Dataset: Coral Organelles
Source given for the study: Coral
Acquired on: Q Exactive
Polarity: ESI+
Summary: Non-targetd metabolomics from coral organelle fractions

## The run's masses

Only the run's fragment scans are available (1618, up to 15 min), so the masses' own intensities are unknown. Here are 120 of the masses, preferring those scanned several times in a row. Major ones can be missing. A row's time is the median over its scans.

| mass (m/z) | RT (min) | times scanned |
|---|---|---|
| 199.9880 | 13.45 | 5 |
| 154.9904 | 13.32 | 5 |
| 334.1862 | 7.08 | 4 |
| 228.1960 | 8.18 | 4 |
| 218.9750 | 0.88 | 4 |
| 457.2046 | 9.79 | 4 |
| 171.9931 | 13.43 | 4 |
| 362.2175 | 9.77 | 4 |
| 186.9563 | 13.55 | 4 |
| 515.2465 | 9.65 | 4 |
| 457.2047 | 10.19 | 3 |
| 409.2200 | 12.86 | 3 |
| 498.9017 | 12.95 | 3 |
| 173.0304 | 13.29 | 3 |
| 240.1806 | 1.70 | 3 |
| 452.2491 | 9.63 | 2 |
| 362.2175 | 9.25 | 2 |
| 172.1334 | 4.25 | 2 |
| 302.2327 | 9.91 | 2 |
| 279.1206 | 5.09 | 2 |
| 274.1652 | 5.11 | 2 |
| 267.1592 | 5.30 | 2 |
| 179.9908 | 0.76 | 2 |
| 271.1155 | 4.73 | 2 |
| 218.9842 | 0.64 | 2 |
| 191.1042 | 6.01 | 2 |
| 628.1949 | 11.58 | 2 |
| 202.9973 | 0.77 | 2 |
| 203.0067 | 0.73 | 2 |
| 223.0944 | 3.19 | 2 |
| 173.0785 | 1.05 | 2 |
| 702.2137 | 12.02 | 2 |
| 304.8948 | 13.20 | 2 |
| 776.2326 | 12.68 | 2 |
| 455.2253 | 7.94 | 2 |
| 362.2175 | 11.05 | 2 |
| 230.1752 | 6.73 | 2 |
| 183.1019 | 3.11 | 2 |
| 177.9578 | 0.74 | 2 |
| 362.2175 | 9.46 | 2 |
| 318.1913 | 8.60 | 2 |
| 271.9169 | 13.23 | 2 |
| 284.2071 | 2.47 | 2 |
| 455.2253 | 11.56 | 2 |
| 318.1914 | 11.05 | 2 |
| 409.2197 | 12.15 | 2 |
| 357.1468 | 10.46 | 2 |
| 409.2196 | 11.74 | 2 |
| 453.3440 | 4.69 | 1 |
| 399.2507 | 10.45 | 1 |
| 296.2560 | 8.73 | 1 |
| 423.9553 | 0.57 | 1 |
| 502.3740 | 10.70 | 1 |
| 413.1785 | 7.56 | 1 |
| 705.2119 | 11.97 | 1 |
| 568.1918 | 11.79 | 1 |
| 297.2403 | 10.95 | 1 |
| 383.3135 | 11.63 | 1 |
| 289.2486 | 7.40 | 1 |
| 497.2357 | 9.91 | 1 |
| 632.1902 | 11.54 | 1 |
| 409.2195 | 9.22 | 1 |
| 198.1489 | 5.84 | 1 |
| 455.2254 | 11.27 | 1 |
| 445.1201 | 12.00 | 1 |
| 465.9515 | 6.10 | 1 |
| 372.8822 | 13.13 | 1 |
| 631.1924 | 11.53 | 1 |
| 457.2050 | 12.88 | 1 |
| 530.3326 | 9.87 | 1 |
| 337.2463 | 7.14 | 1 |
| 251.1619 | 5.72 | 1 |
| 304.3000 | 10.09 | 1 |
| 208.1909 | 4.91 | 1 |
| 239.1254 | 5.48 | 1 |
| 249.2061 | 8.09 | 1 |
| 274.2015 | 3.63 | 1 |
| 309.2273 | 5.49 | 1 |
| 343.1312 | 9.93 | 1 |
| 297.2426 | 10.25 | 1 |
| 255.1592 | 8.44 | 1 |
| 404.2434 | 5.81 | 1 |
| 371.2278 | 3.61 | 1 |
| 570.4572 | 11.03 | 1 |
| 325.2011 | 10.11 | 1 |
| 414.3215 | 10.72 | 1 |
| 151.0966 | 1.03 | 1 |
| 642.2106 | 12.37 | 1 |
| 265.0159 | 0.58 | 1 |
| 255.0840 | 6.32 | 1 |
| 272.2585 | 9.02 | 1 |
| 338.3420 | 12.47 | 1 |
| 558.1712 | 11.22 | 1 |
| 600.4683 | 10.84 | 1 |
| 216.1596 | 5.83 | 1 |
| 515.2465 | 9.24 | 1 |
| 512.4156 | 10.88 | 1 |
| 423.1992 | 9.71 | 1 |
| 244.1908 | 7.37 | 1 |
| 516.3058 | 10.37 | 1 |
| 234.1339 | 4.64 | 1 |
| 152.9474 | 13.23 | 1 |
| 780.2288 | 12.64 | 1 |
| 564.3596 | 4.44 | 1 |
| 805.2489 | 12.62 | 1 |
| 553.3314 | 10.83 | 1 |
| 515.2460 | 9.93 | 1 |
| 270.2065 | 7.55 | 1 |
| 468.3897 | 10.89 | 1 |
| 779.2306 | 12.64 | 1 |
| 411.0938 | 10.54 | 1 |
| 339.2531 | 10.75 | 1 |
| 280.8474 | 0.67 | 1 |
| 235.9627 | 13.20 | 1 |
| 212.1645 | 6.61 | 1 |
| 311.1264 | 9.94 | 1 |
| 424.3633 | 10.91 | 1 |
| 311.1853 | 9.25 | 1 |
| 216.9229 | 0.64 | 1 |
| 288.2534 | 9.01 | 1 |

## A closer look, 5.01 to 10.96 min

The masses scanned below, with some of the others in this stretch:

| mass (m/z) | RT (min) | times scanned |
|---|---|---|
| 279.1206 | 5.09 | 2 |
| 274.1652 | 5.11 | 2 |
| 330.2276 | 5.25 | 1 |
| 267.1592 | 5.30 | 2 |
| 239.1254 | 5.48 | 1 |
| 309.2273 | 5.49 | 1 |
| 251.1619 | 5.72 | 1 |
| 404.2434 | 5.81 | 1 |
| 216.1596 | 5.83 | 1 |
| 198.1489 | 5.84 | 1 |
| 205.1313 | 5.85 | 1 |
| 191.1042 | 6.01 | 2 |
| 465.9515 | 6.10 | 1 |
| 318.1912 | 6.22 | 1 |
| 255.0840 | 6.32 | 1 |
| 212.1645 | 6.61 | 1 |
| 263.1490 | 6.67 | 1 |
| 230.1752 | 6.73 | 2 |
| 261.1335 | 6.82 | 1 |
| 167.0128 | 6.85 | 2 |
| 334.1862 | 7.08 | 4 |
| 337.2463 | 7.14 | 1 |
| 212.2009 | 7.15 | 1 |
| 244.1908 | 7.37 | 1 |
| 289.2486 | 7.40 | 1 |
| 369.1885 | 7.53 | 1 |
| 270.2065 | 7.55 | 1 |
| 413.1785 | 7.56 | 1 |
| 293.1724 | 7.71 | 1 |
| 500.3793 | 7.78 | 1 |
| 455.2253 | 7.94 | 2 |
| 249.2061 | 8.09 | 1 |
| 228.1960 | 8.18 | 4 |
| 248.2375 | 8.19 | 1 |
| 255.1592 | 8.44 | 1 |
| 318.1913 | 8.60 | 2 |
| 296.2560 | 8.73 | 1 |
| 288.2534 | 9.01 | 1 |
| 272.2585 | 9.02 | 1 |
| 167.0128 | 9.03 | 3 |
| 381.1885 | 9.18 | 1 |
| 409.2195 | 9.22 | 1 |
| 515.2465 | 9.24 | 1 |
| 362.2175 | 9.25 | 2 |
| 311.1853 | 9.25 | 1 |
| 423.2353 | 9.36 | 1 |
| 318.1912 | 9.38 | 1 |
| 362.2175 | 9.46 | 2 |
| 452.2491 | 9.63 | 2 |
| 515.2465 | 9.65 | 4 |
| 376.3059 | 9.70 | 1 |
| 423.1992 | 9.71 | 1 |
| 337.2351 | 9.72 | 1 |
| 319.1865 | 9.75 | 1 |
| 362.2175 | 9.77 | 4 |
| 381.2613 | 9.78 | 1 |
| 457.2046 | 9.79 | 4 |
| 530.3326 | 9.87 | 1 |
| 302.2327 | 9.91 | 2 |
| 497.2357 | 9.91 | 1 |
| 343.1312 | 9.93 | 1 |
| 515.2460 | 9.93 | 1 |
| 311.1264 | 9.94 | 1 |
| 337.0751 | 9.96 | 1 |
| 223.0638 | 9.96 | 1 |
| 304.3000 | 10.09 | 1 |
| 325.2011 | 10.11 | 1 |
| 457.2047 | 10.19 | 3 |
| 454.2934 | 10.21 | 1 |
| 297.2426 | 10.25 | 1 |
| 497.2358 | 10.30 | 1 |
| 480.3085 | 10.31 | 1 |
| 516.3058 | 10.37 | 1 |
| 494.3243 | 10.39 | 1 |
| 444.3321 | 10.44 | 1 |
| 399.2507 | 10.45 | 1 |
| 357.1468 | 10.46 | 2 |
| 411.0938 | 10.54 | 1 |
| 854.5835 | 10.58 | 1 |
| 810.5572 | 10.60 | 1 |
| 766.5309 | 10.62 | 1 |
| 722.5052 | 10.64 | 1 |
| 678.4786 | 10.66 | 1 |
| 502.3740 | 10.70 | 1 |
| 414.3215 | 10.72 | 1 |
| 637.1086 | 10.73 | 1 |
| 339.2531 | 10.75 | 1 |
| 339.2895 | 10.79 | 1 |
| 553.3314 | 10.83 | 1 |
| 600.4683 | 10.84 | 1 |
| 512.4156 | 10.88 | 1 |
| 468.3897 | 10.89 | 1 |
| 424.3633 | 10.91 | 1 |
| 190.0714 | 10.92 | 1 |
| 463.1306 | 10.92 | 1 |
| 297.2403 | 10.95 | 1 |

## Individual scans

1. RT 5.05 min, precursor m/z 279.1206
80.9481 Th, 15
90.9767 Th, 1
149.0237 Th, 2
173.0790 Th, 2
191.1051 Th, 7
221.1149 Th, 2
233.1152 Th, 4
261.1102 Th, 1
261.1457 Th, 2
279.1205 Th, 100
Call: The ion is C13H20NaO5+. This ion alone may not settle the call.

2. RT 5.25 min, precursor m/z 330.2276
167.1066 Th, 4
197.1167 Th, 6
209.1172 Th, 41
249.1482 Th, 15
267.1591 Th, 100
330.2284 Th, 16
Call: Likely Arteether, CCOC1OC2OC3(C)CCC4C(C)CCC(C1C)C24OO3 (C17H28O5, [M+NH4]+). Likely class: Prenol lipids.
Fragment ions:
  330.2284: precursor
  267.1591: C15H23O4+
  249.1482: C15H21O3+
  197.1167: C11H17O3+
  167.1066: C10H15O2+
Candidates for C17H28O5 [M+NH4]+, with the chance of each:
  Arteether, CCOC1OC2OC3(C)CCC4C(C)CCC(C1C)C24OO3: 87%
  not listed: 13%

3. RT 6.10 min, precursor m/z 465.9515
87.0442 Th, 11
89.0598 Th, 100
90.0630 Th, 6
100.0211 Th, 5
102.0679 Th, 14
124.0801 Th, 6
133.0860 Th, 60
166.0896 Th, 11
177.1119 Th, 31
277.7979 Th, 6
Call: Fragments with one fitting formula: 133.0860 C6H13O3+, 89.0598 C4H9O2+, 87.0442 C4H7O2+. Often a marker: 133.0860 (polyethylene glycol unit), 89.0598 (polyethylene glycol unit); isomers are possible. No confident formula. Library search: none.

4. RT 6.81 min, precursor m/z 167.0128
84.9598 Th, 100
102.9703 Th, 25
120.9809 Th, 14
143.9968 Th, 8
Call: Likely inorganic or metal-containing ion.

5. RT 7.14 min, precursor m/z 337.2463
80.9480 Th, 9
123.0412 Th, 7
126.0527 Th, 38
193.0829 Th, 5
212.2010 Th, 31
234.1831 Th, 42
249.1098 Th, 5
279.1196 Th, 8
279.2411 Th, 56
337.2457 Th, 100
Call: Tentatively 2-[3-(decanoylamino)propyl-dimethylazaniumyl]acetate, CCCCCCCCCC(=O)NCCC[N+](C)(C)CC(=O)[O-] (C17H34N2O3, [M+Na]+).
Fragment ions:
  337.2457: precursor
  279.2411: C15H32N2NaO+ loss of C2H2O2
  234.1831: C13H25NNaO+
  212.2010: C13H26NO+
  193.0829: C9H14NaO3+
  126.0527: C4H9NNaO2+
Candidates for C17H34N2O3 [M+Na]+, with the chance of each:
  2-[3-(decanoylamino)propyl-dimethylazaniumyl]acetate, CCCCCCCCCC(=O)NCCC[N+](C)(C)CC(=O)[O-]: 69%
  not listed: 31%

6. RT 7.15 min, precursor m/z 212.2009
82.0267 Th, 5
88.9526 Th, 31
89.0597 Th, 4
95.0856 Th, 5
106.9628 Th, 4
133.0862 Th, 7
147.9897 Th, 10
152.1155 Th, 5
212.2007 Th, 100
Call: Fragments with one fitting formula: 95.0856 C7H11+. No confident formula. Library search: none.

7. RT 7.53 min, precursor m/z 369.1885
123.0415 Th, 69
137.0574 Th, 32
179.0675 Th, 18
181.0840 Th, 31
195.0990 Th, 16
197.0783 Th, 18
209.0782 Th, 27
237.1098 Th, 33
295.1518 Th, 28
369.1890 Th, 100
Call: Likely formula C17H30O7 ([M+Na]+, ion C17H30NaO7+).
Fragment ions:
  369.1890: precursor
  295.1518: C14H24NaO5+ loss of C3H6O2
  237.1098: C11H18NaO4+
  209.0782: C9H14NaO4+
  197.0783: C8H14NaO4+
  195.0990: C9H16NaO3+
  181.0840: C8H14NaO3+
  179.0675: C8H12NaO3+
  137.0574: C6H10NaO2+

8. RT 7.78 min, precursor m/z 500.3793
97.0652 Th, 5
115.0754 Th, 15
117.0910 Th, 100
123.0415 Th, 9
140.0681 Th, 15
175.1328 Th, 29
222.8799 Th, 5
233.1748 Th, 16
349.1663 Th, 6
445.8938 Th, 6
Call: Likely PPG (8), CC(O)COC(C)COC(C)COC(C)COC(C)COC(C)COC(C)COC(C)CO (C24H50O9, [M+NH4]+). Likely class: Organooxygen compounds.
Fragment ions:
  233.1748: C12H25O4+
  175.1328: C9H19O3+
  117.0910: C6H13O2+
  115.0754: C6H11O2+
  97.0652: C6H9O+
Candidates for C24H50O9 [M+NH4]+, with the chance of each:
  PPG (8), CC(O)COC(C)COC(C)COC(C)COC(C)COC(C)COC(C)COC(C)CO: 74%
  OCCCOCCCOCCCOCCCOCCCOCCCOCCCOCCCO: 5%
  CC(O)COC(C)COC(C)COC(C)COCC(C)OCC(C)OCC(C)OCC(C)O: 4%
  not listed: 17%

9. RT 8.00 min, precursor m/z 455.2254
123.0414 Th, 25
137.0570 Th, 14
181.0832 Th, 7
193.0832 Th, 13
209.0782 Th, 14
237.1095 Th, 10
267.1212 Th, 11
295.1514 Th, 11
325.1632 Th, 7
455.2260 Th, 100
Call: Ion formula probably C21H36NaO9+.
Fragment ions:
  455.2260: precursor
  325.1632: C15H26NaO6+
  295.1514: C14H24NaO5+
  267.1212: C12H20NaO5+
  237.1095: C11H18NaO4+
  209.0782: C9H14NaO4+
  193.0832: C9H14NaO3+
  181.0832: C8H14NaO3+
  137.0570: C6H10NaO2+

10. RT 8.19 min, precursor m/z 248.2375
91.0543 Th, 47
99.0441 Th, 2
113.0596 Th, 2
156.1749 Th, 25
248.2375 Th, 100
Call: Tentative formulas, best first: C17H30N+, score 0.79. Assuming C17H30N+: fragment formulas: 156.1749 C10H22N+, 91.0543 C7H7+. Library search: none.

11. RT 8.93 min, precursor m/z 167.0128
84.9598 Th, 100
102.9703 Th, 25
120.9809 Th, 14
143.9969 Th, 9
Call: Likely inorganic or metal-containing ion.

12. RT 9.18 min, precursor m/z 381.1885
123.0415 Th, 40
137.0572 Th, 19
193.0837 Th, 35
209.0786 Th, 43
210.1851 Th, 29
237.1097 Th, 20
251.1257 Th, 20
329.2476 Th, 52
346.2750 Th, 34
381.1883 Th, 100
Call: Likely formula C18H30O7 ([M+Na]+, ion C18H30NaO7+).
Fragment ions:
  381.1883: precursor
  251.1257: C12H20NaO4+
  237.1097: C11H18NaO4+
  209.0786: C9H14NaO4+
  193.0837: C9H14NaO3+
  137.0572: C6H10NaO2+

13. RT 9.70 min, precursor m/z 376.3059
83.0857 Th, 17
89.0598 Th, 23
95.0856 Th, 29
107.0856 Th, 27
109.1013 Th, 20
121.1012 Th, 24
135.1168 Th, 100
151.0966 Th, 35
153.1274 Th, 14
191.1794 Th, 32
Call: Likely formula C20H38O5 ([M+NH4]+, ion C20H42NO5+).
Fragment ions:
  191.1794: C14H23+
  153.1274: C10H17O+
  151.0966: C6H15O4+
  135.1168: C10H15+
  121.1012: C9H13+
  109.1013: C8H13+
  107.0856: C8H11+
  95.0856: C7H11+
  83.0857: C6H11+

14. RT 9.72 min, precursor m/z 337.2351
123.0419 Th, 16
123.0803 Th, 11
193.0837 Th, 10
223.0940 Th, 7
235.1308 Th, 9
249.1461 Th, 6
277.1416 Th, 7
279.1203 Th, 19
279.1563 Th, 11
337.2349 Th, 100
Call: Likely formula C18H34O4 ([M+Na]+, ion C18H34NaO4+).
Fragment ions:
  337.2349: precursor
  279.1563: C14H24NaO4+ loss of C4H10
  249.1461: C13H22NaO3+ loss of C5H12O
  235.1308: C12H20NaO3+
  223.0940: C10H16NaO4+
  193.0837: C9H14NaO3+

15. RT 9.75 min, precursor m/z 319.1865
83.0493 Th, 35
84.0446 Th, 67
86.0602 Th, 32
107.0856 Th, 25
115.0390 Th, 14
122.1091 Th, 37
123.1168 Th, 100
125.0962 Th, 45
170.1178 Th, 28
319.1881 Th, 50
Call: Tentative formulas, best first: C14H27N2O6+, score 0.59. The first would be C14H26N2O6 as [M+H]+. Assuming C14H27N2O6+: assigned ions: 170.1178 C9H16NO2+, 125.0962 C8H13O+, 123.1168 C9H15+, 115.0390 C5H7O3+, 107.0856 C8H11+, 86.0602 C4H8NO+, 84.0446 C4H6NO+, 83.0493 C5H7O+. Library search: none.

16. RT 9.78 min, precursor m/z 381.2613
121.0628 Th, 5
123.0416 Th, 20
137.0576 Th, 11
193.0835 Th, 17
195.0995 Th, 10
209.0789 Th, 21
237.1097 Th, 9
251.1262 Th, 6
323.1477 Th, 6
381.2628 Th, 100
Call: Elutes with scan 13, and the two masses fit one molecule, C20H38O5, as [M+NH4]+ there and [M+Na]+ here. That would make the ion C20H38NaO5+.
Fragment ions:
  381.2628: precursor
  251.1262: C12H20NaO4+
  237.1097: C11H18NaO4+
  209.0789: C9H14NaO4+
  195.0995: C9H16NaO3+
  193.0835: C9H14NaO3+
  137.0576: C6H10NaO2+
  121.0628: C6H10NaO+

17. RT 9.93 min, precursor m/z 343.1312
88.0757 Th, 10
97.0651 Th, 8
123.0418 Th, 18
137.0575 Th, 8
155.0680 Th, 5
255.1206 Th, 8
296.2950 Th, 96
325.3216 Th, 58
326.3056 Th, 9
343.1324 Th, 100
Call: Fragments with one fitting formula: 97.0651 C6H9O+, 88.0757 C4H10NO+. No confident formula. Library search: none.

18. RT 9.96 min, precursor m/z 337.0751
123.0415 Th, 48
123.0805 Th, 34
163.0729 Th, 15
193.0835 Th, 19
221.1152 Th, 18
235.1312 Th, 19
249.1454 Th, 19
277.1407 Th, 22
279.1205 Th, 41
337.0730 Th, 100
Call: No confident formula. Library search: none.

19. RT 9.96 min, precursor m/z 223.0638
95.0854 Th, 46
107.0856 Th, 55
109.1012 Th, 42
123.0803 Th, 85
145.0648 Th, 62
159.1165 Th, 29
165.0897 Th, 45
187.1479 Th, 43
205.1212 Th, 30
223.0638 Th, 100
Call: Fragments with one fitting formula: 107.0856 C8H11+, 95.0854 C7H11+. No confident formula. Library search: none.

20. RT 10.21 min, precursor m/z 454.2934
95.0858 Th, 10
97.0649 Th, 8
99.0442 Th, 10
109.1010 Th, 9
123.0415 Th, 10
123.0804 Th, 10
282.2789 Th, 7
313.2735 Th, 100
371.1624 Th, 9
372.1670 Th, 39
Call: [M+H]+ of LPE 16:0, C21H44NO7P (rule-based lipid annotation).
Fragment ions:
  313.2735: C19H37O3+
  282.2789: C18H36NO+
  109.1010: C8H13+
  99.0442: C5H7O2+
  97.0649: C6H9O+
  95.0858: C7H11+

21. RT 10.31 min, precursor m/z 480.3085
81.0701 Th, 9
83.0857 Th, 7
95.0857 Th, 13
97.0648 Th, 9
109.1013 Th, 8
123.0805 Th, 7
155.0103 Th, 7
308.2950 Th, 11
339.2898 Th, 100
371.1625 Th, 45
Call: LPE 18:1, C23H46NO7P, [M+H]+; lysophosphatidylethanolamine by its class-specific fragments.
Fragment ions:
  339.2898: C21H39O3+
  308.2950: C20H38NO+
  155.0103: C3H8O5P+
  109.1013: C8H13+
  97.0648: C6H9O+
  95.0857: C7H11+
  83.0857: C6H11+
  81.0701: C6H9+

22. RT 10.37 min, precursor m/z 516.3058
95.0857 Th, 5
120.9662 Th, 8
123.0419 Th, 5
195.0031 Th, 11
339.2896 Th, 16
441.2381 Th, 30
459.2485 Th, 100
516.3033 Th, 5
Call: [M+Na]+ of LPE 19:1, C24H48NO7P.
Fragment ions:
  516.3033: precursor
  459.2485: C21H41NaO7P+ loss of C3H7N
  441.2381: C21H39NaO6P+ loss of C3H9NO
  339.2896: C21H39O3+
  195.0031: C3H9NaO6P+
  95.0857: C7H11+

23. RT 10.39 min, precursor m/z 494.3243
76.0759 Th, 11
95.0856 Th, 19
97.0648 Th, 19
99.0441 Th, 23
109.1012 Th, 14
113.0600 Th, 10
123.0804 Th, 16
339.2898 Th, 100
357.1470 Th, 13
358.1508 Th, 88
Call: Comes out with scan 22, and together they fit one molecule, C24H48NO7P, as [M+Na]+ there and [M+H]+ here. So this ion is probably C24H49NO7P+.
Fragment ions:
  339.2898: C21H39O3+
  113.0600: C6H9O2+
  109.1012: C8H13+
  99.0441: C5H7O2+
  97.0648: C6H9O+
  95.0856: C7H11+
  76.0759: C3H10NO+
Candidates for C24H48NO7P [M+H]+, with the chance of each:
  CCCCCCCCC=CCCCCCCCC(=O)OCC(O)COP(=O)(O)OCCNC (in silico): 9%
  CCCCCCCCC=CCCCCCCCC(=O)OC(CO)COP(=O)(O)OCCNC (in silico): 6%
  not listed: 85%

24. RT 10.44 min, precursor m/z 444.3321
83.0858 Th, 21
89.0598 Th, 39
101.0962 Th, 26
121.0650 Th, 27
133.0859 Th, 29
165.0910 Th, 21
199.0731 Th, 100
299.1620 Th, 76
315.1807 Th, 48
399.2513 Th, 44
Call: The ion is C24H46NO6+.
Fragment ions:
  315.1807: C16H27O6+
  165.0910: C10H13O2+
  121.0650: C8H9O+
  101.0962: C6H13O+
  83.0858: C6H11+

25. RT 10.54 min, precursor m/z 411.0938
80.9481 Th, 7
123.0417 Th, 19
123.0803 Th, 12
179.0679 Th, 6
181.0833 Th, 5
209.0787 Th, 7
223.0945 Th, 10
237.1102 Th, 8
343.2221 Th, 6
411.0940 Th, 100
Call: No confident formula. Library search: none.

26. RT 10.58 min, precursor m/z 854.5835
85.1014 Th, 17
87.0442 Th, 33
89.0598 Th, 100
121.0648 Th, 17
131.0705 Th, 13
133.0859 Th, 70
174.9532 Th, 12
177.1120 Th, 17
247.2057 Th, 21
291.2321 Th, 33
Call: [M+NH4]+ of C43H80O15; a weak lead is CCCCCCCCCc1ccc(OCCOCCOCCOCCOCCOCCOCCOCCOCCOCCOCCOCCOCCOCCO)cc1 or something close to it.
Fragment ions:
  291.2321: C19H31O2+
  247.2057: C17H27O+
  177.1120: C8H17O4+
  133.0859: C6H13O3+
  131.0705: C6H11O3+
  121.0648: C8H9O+
  89.0598: C4H9O2+
  87.0442: C4H7O2+
  85.1014: C6H13+
Candidates for C43H80O15 [M+NH4]+, with the chance of each:
  CCCCCCCCCc1ccc(OCCOCCOCCOCCOCCOCCOCCOCCOCCOCCOCCOCCOCCOCCO)cc1: 33%
  CCC(C)CCC(CC)c1ccc(OCCOCCOCCOCCOCCOCCOCCOCCOCCOCCOCCOCCOCCOCCO)cc1: 6%
  CCCCCCC(C)(C)c1ccc(OCCOCCOCCOCCOCCOCCOCCOCCOCCOCCOCCOCCOCCOCCO)cc1: 4%
  not listed: 57%

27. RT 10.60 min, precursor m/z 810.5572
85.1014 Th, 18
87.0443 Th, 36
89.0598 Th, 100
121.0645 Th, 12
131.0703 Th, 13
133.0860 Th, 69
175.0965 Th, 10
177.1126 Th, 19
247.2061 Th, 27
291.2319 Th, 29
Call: [M+NH4]+ of C41H76O14; a weak lead is CCCCCCCCCc1ccc(OCCOCCOCCOCCOCCOCCOCCOCCOCCOCCOCCOCCOCCO)cc1 or something close to it.
Fragment ions:
  291.2319: C19H31O2+
  247.2061: C17H27O+
  177.1126: C8H17O4+
  175.0965: C8H15O4+
  133.0860: C6H13O3+
  131.0703: C6H11O3+
  121.0645: C8H9O+
  89.0598: C4H9O2+
  87.0443: C4H7O2+
  85.1014: C6H13+
Candidates for C41H76O14 [M+NH4]+, with the chance of each:
  CCCCCCCCCc1ccc(OCCOCCOCCOCCOCCOCCOCCOCCOCCOCCOCCOCCOCCO)cc1: 23%
  CCCCCCC(C)(C)c1ccc(OCCOCCOCCOCCOCCOCCOCCOCCOCCOCCOCCOCCOCCO)cc1: 5%
  CCC(C)CCC(CC)c1ccc(OCCOCCOCCOCCOCCOCCOCCOCCOCCOCCOCCOCCOCCO)cc1: 5%
  CCCCCC(C)(CC)c1ccc(OCCOCCOCCOCCOCCOCCOCCOCCOCCOCCOCCOCCOCCO)cc1: 3%
  not listed: 64%

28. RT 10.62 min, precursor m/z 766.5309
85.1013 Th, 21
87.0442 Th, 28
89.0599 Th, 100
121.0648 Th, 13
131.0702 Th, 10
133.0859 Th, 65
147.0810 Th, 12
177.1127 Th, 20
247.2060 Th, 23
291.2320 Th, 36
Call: [M+NH4]+ of C39H72O13; a weak lead is CCCCCCCCCc1ccc(OCCOCCOCCOCCOCCOCCOCCOCCOCCOCCOCCOCCO)cc1 or something close to it.
Fragment ions:
  291.2320: C19H31O2+
  247.2060: C17H27O+
  177.1127: C8H17O4+
  147.0810: C10H11O+
  133.0859: C6H13O3+
  131.0702: C6H11O3+
  121.0648: C8H9O+
  89.0599: C4H9O2+
  87.0442: C4H7O2+
  85.1013: C6H13+
Candidates for C39H72O13 [M+NH4]+, with the chance of each:
  CCCCCCCCCc1ccc(OCCOCCOCCOCCOCCOCCOCCOCCOCCOCCOCCOCCO)cc1: 33%
  CCCCCCC(C)(C)c1ccc(OCCOCCOCCOCCOCCOCCOCCOCCOCCOCCOCCOCCO)cc1: 4%
  not listed: 63%

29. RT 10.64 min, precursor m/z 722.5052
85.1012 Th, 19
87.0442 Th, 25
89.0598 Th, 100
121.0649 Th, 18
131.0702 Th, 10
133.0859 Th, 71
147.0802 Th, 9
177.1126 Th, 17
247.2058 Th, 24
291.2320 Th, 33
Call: [M+NH4]+ of C37H68O12; a weak lead is CCCCCCCCCc1ccc(OCCOCCOCCOCCOCCOCCOCCOCCOCCOCCOCCO)cc1 or something close to it. Likely class: Phenol ethers.
Fragment ions:
  291.2320: C19H31O2+
  247.2058: C17H27O+
  177.1126: C8H17O4+
  147.0802: C10H11O+
  133.0859: C6H13O3+
  131.0702: C6H11O3+
  121.0649: C8H9O+
  89.0598: C4H9O2+
  87.0442: C4H7O2+
  85.1012: C6H13+
Candidates for C37H68O12 [M+NH4]+, with the chance of each:
  CCCCCCCCCc1ccc(OCCOCCOCCOCCOCCOCCOCCOCCOCCOCCOCCO)cc1: 37%
  CCCCCCC(C)(C)c1ccc(OCCOCCOCCOCCOCCOCCOCCOCCOCCOCCOCCO)cc1: 11%
  CCC(C)CCC(CC)c1ccc(OCCOCCOCCOCCOCCOCCOCCOCCOCCOCCOCCO)cc1: 6%
  not listed: 46%

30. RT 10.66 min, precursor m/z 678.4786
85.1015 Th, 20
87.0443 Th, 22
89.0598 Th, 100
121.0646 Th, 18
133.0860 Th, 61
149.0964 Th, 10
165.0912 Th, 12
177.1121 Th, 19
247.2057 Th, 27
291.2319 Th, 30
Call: [M+NH4]+ of C35H64O11; a weak lead is CCCCCCCCCc1ccc(OCCOCCOCCOCCOCCOCCOCCOCCOCCOCCO)cc1 or something close to it. Likely class: Phenol ethers.
Fragment ions:
  291.2319: C19H31O2+
  247.2057: C17H27O+
  177.1121: C8H17O4+
  165.0912: C10H13O2+
  149.0964: C10H13O+
  133.0860: C6H13O3+
  121.0646: C8H9O+
  89.0598: C4H9O2+
  87.0443: C4H7O2+
  85.1015: C6H13+
Candidates for C35H64O11 [M+NH4]+, with the chance of each:
  CCCCCCCCCc1ccc(OCCOCCOCCOCCOCCOCCOCCOCCOCCOCCO)cc1: 18%
  CCCCCCC(C)(C)c1ccc(OCCOCCOCCOCCOCCOCCOCCOCCOCCOCCO)cc1: 14%
  CC(C)CC(C)CC(C)c1ccc(OCCOCCOCCOCCOCCOCCOCCOCCOCCOCCO)cc1: 6%
  not listed: 62%

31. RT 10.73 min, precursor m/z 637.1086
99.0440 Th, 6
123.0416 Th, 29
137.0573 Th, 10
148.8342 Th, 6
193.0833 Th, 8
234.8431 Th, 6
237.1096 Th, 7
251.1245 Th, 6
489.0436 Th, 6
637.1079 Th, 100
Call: Fragments with one fitting formula: 99.0440 C5H7O2+. No confident formula. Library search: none.

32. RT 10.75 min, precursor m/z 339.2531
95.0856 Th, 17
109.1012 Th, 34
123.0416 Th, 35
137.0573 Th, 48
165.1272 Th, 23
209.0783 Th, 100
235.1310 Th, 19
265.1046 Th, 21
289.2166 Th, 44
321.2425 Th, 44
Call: Likely formula C20H34O4 ([M+H]+, ion C20H35O4+).

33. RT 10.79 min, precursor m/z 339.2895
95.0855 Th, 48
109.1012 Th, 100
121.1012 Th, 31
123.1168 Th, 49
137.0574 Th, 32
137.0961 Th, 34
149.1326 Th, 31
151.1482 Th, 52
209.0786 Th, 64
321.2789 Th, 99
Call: The ion is C21H39O3+.
Fragment ions:
  321.2789: C21H37O2+ loss of H2O
  151.1482: C11H19+
  149.1326: C11H17+
  137.0961: C9H13O+
  123.1168: C9H15+
  121.1012: C9H13+
  109.1012: C8H13+
  95.0855: C7H11+

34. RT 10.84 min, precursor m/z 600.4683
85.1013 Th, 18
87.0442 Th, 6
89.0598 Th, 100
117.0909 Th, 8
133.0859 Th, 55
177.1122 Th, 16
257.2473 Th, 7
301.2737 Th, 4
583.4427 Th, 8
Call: [M+NH4]+ of C30H62O10; a weak lead is CCCCCCCCCCOCC(C)OCC(C)OCCOCCOCCOCCOCCOCCOCCO or something close to it. Likely class: Organooxygen compounds.
Fragment ions:
  583.4427: C30H63O10+ loss of NH3
  301.2737: C18H37O3+
  257.2473: C16H33O2+
  177.1122: C8H17O4+
  133.0859: C6H13O3+
  117.0909: C6H13O2+
  89.0598: C4H9O2+
  87.0442: C4H7O2+
  85.1013: C6H13+

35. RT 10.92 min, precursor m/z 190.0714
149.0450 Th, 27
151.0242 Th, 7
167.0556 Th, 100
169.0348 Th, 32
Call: Likely siloxane background ion.

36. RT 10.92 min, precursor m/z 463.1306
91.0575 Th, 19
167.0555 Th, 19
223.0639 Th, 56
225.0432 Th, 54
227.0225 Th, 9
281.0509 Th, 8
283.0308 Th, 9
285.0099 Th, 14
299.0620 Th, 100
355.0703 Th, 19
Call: Likely siloxane background ion.

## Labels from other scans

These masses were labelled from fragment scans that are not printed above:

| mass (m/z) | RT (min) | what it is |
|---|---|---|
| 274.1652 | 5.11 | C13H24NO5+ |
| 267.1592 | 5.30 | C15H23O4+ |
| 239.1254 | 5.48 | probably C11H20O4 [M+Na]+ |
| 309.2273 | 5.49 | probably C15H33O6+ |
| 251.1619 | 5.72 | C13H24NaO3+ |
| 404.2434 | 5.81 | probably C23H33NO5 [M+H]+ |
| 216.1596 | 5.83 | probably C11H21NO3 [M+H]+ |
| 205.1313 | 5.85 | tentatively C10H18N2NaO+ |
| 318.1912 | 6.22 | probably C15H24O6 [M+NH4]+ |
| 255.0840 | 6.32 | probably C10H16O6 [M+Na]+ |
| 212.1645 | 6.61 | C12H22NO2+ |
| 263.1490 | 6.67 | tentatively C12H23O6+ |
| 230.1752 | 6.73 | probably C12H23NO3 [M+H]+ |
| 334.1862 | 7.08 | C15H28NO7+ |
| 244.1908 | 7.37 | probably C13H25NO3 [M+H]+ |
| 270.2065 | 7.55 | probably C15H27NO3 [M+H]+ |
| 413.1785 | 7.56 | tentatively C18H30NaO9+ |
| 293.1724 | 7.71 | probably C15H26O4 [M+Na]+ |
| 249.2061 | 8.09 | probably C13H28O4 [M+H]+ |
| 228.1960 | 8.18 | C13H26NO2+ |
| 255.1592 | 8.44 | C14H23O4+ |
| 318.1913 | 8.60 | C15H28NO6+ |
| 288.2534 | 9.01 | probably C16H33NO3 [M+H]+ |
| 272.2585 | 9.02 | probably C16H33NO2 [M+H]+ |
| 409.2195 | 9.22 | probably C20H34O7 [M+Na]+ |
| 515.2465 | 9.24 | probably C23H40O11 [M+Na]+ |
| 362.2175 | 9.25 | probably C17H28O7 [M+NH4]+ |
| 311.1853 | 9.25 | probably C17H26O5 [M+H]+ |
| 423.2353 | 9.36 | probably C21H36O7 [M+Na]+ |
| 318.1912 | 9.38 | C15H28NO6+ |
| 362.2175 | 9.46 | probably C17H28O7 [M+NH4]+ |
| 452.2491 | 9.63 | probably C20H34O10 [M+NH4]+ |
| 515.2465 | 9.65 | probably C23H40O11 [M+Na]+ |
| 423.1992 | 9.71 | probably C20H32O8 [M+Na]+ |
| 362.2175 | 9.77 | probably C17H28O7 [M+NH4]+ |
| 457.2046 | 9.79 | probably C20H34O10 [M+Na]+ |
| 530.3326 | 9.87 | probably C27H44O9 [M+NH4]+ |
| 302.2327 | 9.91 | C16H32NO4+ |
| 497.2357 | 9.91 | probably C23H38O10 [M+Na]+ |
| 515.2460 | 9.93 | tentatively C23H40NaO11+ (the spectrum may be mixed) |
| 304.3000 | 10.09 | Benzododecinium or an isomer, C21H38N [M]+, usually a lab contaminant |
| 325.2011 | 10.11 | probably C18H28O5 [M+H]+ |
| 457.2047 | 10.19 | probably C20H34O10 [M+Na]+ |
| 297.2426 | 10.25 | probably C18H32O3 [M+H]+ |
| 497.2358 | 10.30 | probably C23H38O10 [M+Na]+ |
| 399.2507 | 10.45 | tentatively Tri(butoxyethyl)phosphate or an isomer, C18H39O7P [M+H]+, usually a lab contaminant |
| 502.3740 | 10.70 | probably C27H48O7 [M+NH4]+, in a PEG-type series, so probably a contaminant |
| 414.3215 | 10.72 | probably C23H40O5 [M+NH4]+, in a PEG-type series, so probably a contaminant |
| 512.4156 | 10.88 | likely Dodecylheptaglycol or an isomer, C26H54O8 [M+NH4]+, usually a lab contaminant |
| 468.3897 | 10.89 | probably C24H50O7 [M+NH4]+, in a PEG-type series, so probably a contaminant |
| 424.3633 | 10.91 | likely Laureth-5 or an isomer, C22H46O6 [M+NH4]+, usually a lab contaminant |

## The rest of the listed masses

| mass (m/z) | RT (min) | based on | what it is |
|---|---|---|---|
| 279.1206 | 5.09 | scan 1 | probably C13H20NaO5+ |
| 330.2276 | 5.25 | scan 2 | likely Arteether, C17H28O5 [M+NH4]+ |
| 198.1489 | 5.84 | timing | probably [M+H-H2O]+ of the molecule that gives 216.1596 (C11H21NO3) |
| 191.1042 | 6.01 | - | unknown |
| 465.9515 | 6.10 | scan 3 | unknown |
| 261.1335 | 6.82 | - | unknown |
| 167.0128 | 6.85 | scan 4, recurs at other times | probably an inorganic or metal-containing ion (perhaps background, or a peak's tail) |
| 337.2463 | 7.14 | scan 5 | tentatively 2-[3-(decanoylamino)propyl-dimethylazaniumyl]acetate, C17H34N2O3 [M+Na]+, usually a lab contaminant |
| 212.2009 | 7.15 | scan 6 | unknown |
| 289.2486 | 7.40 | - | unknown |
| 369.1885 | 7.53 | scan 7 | probably C17H30O7 [M+Na]+ |
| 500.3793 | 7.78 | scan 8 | likely PPG (8), C24H50O9 [M+NH4]+, usually a lab contaminant |
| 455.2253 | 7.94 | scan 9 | tentatively C21H36NaO9+ |
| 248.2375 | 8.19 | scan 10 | unknown |
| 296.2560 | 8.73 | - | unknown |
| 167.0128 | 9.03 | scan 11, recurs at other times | probably an inorganic or metal-containing ion (perhaps background, or a peak's tail) |
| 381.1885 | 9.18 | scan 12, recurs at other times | probably C18H30O7 [M+Na]+ (perhaps background, or a peak's tail) |
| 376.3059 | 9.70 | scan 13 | probably C20H38O5 [M+NH4]+ |
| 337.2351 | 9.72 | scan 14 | probably C18H34O4 [M+Na]+ |
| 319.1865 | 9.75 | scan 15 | unknown |
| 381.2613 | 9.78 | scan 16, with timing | probably [M+Na]+ of the molecule that gives 376.3059 (C20H38O5) |
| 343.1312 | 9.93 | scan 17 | unknown |
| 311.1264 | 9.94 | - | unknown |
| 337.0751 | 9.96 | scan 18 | unknown |
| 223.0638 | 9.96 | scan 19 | unknown |
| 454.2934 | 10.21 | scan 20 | LPE 16:0, C21H44NO7P [M+H]+ |
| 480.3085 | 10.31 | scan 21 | LPE 18:1, C23H46NO7P [M+H]+ |
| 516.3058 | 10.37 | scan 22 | LPE 19:1, C24H48NO7P [M+Na]+ |
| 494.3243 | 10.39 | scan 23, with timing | probably [M+H]+ of the molecule that gives 516.3058 (LPE 19:1) |
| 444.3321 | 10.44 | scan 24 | C24H46NO6+ |
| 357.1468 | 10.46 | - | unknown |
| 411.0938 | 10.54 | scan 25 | unknown |
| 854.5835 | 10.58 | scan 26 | tentatively CCCCCCCCCc1ccc(OCCOCCOCCOCCOCCOCCOCCOCCOCCOCCOCCOCCOCCOCCO)cc1 or an isomer, C43H80O15 [M+NH4]+, usually a lab contaminant |
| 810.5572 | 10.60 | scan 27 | tentatively CCCCCCCCCc1ccc(OCCOCCOCCOCCOCCOCCOCCOCCOCCOCCOCCOCCOCCO)cc1 or an isomer, C41H76O14 [M+NH4]+, usually a lab contaminant |
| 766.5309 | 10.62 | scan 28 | tentatively CCCCCCCCCc1ccc(OCCOCCOCCOCCOCCOCCOCCOCCOCCOCCOCCOCCO)cc1 or an isomer, C39H72O13 [M+NH4]+, usually a lab contaminant |
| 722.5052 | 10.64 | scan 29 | tentatively CCCCCCCCCc1ccc(OCCOCCOCCOCCOCCOCCOCCOCCOCCOCCOCCO)cc1 or an isomer, C37H68O12 [M+NH4]+, usually a lab contaminant |
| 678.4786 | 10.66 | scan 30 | tentatively CCCCCCCCCc1ccc(OCCOCCOCCOCCOCCOCCOCCOCCOCCOCCO)cc1 or an isomer, C35H64O11 [M+NH4]+, usually a lab contaminant |
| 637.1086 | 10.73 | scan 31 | unknown |
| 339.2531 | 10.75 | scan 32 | probably C20H34O4 [M+H]+ |
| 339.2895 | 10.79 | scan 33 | C21H39O3+ |
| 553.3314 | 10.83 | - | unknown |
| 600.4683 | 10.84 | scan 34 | tentatively CCCCCCCCCCOCC(C)OCC(C)OCCOCCOCCOCCOCCOCCOCCO or an isomer, C30H62O10 [M+NH4]+, usually a lab contaminant |
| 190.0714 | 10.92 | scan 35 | probably a siloxane background ion |
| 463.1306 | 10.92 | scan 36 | probably a siloxane background ion |
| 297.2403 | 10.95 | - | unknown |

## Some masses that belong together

- At 5.83 min, 2 masses probably come from one molecule, C11H21NO3: 216.1596 [M+H]+ and 198.1489 [M+H-H2O]+.
- At 9.70 min, 2 masses probably come from one molecule, C20H38O5: 376.3059 [M+NH4]+ and 381.2613 [M+Na]+.
- At 10.37 min, 2 masses probably come from one molecule, LPE 19:1 (C24H48NO7P): 516.3058 [M+Na]+ and 494.3243 [M+H]+.